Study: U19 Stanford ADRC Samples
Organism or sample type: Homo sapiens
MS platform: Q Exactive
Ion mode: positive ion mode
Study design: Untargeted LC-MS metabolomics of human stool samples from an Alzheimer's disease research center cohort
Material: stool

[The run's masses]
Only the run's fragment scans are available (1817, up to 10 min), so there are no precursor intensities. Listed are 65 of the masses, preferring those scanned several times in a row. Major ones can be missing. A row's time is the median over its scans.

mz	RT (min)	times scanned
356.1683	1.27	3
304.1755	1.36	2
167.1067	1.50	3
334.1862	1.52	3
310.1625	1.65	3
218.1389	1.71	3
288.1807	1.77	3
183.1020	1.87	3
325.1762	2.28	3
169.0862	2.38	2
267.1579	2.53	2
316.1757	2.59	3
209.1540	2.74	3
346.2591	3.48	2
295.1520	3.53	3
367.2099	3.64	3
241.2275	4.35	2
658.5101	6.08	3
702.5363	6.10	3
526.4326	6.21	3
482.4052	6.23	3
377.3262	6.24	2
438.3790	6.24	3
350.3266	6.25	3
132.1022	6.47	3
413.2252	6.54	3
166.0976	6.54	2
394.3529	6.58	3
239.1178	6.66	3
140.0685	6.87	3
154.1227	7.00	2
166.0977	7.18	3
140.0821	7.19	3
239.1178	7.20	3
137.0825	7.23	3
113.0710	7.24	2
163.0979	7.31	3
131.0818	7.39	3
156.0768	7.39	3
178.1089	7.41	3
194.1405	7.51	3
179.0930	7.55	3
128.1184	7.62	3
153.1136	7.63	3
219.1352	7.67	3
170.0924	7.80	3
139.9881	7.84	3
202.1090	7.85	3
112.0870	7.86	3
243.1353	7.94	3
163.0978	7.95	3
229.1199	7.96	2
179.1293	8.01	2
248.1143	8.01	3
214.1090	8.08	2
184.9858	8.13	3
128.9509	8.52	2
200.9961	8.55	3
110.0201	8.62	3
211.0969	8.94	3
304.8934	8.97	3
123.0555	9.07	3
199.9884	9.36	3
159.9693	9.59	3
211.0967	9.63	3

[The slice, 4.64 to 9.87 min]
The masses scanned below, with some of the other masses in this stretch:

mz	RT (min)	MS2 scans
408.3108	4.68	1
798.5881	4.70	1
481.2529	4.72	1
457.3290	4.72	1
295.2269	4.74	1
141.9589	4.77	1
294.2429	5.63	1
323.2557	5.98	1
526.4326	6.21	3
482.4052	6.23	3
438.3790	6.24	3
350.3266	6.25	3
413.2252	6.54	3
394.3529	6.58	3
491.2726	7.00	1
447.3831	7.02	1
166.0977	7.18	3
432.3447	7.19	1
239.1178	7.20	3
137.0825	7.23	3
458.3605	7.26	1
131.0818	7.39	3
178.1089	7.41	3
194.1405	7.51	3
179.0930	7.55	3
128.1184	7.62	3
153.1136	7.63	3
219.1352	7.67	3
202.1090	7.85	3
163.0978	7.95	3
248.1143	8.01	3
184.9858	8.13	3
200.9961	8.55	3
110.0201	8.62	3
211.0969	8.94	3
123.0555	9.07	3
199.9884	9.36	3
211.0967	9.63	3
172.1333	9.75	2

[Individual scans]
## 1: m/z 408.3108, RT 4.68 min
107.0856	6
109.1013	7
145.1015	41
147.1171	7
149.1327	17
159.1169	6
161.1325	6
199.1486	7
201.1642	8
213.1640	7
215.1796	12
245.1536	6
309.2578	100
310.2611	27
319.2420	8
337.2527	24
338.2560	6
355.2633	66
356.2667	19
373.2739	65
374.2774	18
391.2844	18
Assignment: [M+NH4]+ of C24H38O4. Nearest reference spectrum 12-Ketolithocholic acid, CC(CCC(=O)O)C1CCC2C3CCC4CC(O)CCC4(C)C3CC(=O)C12C; the fit is partial, so an isomer is as likely. Compound class: Steroids and steroid derivatives.
Peaks: 391.2844 = C24H39O4+ (NH3 lost); 373.2739 = C24H37O3+ (H2O + NH3 lost); 355.2633 = C24H35O2+ (2 H2O + NH3 lost); 337.2527 = C24H33O+; 309.2578 = C23H33+; 215.1796 = C16H23+; 213.1640 = C16H21+; 201.1642 = C15H21+; 199.1486 = C15H19+; 161.1325 = C12H17+; 159.1169 = C12H15+; 149.1327 = C11H17+; 147.1171 = C11H15+; 145.1015 = C11H13+; 109.1013 = C8H13+; 107.0856 = C8H11+

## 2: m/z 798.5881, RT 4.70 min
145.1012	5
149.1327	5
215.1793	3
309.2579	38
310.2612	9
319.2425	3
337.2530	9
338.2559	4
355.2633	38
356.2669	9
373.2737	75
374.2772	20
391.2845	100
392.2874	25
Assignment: Elutes with scan 1, and the two masses fit one molecule, C24H38O4, as [M+NH4]+ there and [2M+NH4]+ here. Tentatively 12-Ketolithocholic acid, CC(CCC(=O)O)C1CCC2C3CCC4CC(O)CCC4(C)C3CC(=O)C12C (C24H38O4, [2M+NH4]+). (p = 0.55). Likely class: Steroids and steroid derivatives. This ion alone may not settle the call.
Peaks: 391.2845 = C24H39O4+; 373.2737 = C24H37O3+; 355.2633 = C24H35O2+; 337.2530 = C24H33O+; 309.2579 = C23H33+; 149.1327 = C11H17+; 145.1012 = C11H13+

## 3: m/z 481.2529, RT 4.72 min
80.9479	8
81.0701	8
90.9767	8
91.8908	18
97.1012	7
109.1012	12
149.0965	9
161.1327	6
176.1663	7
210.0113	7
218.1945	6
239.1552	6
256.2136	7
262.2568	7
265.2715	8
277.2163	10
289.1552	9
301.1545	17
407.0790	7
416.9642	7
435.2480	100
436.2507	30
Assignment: Precursor loses CH2O2 to 435.2480. Small ions: 161.1327 C12H17+, 149.0965 C10H13O+, 109.1012 C8H13+, 97.1012 C7H13+, 81.0701 C6H9+.

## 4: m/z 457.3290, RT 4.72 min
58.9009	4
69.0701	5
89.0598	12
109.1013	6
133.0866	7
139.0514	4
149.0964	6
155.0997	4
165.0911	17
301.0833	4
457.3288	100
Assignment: Best ion formula, uncertain: C27H46NaO4+. A better scan would help confirm this. (p = 0.70).
Possible structures for C27H46O4 [M+Na]+ (probability): Cc1c(C)c2c(c(C)c1O)CCC(C)(CCCC(C)CCCC(C)(O)CCC(C)O)O2 (in silico): 0.09; Cc1cc(O)cc2c1OC(C)(CCCC(C)CCCC(C)CCCC(CO)CO)CC2: 0.04; other: 0.87
Peaks: 457.3288 = C27H46NaO4+ (precursor); 165.0911 = C10H13O2+; 149.0964 = C10H13O+; 109.1013 = C8H13+; 69.0701 = C5H9+

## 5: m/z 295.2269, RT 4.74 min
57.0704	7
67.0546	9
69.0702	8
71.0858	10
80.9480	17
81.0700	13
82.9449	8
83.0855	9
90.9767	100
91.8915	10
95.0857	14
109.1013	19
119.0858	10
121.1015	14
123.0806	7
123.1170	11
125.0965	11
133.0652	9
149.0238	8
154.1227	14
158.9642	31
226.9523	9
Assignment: Best ion formula, uncertain: C18H31O3+. Much of the strong signal is not assigned to this ion.

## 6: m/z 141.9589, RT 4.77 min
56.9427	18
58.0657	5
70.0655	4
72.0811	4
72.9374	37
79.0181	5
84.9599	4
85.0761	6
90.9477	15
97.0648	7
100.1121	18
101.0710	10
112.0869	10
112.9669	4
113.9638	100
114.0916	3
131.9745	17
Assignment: Likely inorganic or metal-containing ion. (p = 0.80)

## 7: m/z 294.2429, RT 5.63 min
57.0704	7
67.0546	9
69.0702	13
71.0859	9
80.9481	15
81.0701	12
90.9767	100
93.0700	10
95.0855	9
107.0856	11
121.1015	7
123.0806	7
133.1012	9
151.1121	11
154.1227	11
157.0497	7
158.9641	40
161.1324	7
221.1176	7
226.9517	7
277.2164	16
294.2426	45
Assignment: Best ion formula, uncertain: C18H32NO2+. This ion alone may not settle the call. Much of the strong signal is not assigned to this ion.

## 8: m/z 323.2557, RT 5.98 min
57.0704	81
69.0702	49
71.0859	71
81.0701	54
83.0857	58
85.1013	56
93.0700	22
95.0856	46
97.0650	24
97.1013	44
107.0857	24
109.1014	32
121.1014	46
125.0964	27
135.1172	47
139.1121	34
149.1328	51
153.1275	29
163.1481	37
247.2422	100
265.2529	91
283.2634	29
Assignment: Best ion formula, uncertain: C18H36NaO3+. (p = 0.85).
Peaks: 283.2634 = C18H35O2+ (HNaO lost); 265.2529 = C18H33O+; 247.2422 = C18H31+; 163.1481 = C12H19+; 153.1275 = C10H17O+; 149.1328 = C11H17+; 139.1121 = C9H15O+; 135.1172 = C10H15+; 125.0964 = C8H13O+; 121.1014 = C9H13+; 109.1014 = C8H13+; 107.0857 = C8H11+; 97.1013 = C7H13+; 97.0650 = C6H9O+; 95.0856 = C7H11+; 93.0700 = C7H9+; 85.1013 = C6H13+; 83.0857 = C6H11+; 81.0701 = C6H9+; 71.0859 = C5H11+; 69.0702 = C5H9+; 57.0704 = C4H9+

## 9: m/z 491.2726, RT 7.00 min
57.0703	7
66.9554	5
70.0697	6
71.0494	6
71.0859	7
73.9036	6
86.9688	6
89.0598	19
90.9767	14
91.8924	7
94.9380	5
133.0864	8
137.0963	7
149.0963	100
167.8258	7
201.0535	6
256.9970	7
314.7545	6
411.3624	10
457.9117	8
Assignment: Small ions: 149.0963 C10H13O+, 137.0963 C9H13O+, 133.0864 C6H13O3+, 89.0598 C4H9O2+, 71.0859 C5H11+, 71.0494 C4H7O+, 57.0703 C4H9+. Often a marker: 89.0598 (polyethylene glycol unit); isomers are possible.

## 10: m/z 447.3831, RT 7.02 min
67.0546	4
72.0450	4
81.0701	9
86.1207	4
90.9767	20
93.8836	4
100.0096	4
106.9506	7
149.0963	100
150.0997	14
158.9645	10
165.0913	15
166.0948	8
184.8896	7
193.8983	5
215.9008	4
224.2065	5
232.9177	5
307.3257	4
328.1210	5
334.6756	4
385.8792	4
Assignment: Best ion formula, uncertain: C29H51O3+. A better scan would help confirm this. (p = 0.85).
Possible structures for C29H50O3 [M+H]+ (probability): Tocopherylquinone, CC1=C(C)C(=O)C(CCC(C)(O)CCCC(C)CCCC(C)CCCC(C)C)=C(C)C1=O: 0.23; 13-hydroxy-alpha-tocopherol, Cc1c(C)c2c(c(C)c1O)CCC(C)(CCCC(C)CCCC(C)CCCC(C)CO)O2: 0.14; Cc1c(C)c2c(c(C)c1O)CCC(C)(CCCC(C)CCCC(C)CCC(O)C(C)C)O2: 0.04; other: 0.59
Peaks: 165.0913 = C10H13O2+; 149.0963 = C10H13O+; 81.0701 = C6H9+; 67.0546 = C5H7+

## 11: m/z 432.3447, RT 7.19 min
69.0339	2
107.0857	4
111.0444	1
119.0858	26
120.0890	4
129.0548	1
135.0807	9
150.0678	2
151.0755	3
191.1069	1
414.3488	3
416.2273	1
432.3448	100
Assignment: Small ions: 135.0807 C9H11O+, 119.0858 C9H11+, 107.0857 C8H11+, 69.0339 C4H5O+.

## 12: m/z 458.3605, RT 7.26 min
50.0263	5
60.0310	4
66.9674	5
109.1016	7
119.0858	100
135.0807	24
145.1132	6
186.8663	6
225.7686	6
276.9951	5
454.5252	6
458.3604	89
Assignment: Small ions: 135.0807 C9H11O+, 119.0858 C9H11+, 109.1016 C8H13+.

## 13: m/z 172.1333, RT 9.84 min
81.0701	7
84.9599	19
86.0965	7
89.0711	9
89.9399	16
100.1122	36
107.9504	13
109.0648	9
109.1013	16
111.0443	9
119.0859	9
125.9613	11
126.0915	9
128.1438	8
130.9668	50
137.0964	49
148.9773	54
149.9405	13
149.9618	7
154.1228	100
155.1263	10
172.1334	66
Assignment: [M+H]+ of C9H17NO2; probably gabapentin, NCC1(CC(=O)O)CCCCC1 or a near isomer. (p = 0.77).
Possible structures for C9H17NO2 [M+H]+ (probability): gabapentin, NCC1(CC(=O)O)CCCCC1: 0.47; other: 0.53
Peaks: 172.1334 = C9H18NO2+ (precursor); 154.1228 = C9H16NO+ (H2O lost); 137.0964 = C9H13O+ (H2O + NH3 lost); 128.1438 = C8H18N+ (CO2 lost); 126.0915 = C7H12NO+ (C2H6O lost); 119.0859 = C9H11+ (2 H2O + NH3 lost); 109.1013 = C8H13+ (CH5NO2 lost); 109.0648 = C7H9O+; 100.1122 = C6H14N+ (C3H4O2 lost); 86.0965 = C5H12N+ (C4H6O2 lost); 81.0701 = C6H9+ (C3H9NO2 lost)

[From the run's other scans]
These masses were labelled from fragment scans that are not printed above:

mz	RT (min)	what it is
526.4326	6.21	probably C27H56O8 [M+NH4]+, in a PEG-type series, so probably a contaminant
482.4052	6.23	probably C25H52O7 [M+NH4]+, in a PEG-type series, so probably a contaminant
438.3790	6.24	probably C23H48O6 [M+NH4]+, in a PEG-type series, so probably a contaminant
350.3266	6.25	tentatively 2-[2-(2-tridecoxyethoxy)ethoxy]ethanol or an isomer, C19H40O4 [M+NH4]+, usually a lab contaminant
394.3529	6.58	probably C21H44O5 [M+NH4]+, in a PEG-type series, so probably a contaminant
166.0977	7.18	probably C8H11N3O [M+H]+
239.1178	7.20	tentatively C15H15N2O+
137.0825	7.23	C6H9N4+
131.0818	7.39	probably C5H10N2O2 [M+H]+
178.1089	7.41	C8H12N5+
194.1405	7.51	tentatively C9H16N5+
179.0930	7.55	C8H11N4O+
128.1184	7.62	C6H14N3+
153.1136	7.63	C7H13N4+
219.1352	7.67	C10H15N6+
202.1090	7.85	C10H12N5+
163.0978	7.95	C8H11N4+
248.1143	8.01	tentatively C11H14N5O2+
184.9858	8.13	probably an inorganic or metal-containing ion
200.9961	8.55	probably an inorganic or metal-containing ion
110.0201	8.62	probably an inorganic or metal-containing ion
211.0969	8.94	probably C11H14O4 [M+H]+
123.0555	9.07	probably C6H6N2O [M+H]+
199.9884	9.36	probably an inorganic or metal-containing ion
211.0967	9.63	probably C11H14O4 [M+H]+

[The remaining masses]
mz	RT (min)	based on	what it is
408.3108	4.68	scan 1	tentatively 12-Ketolithocholic acid or an isomer, C24H38O4 [M+NH4]+
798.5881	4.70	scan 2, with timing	probably [2M+NH4]+ of the molecule that gives 408.3108 (tentatively 12-Ketolithocholic acid or an isomer)
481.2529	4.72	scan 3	not assigned
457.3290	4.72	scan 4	tentatively C27H46NaO4+
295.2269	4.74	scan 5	tentatively C18H31O3+ (the spectrum may be mixed)
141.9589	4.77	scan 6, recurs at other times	probably an inorganic or metal-containing ion (perhaps background, or a peak's tail)
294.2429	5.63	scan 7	tentatively C18H32NO2+ (the spectrum may be mixed)
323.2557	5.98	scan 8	tentatively C18H36NaO3+
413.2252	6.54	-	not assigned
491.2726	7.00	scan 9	not assigned
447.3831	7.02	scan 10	tentatively C29H51O3+
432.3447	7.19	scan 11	not assigned
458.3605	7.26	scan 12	not assigned
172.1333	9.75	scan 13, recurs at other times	likely gabapentin or an isomer, C9H17NO2 [M+H]+ (perhaps background, or a peak's tail)

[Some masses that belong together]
- At 4.68 min, 2 masses probably come from one molecule, tentatively 12-Ketolithocholic acid or an isomer (C24H38O4): 408.3108 [M+NH4]+ and 798.5881 [2M+NH4]+.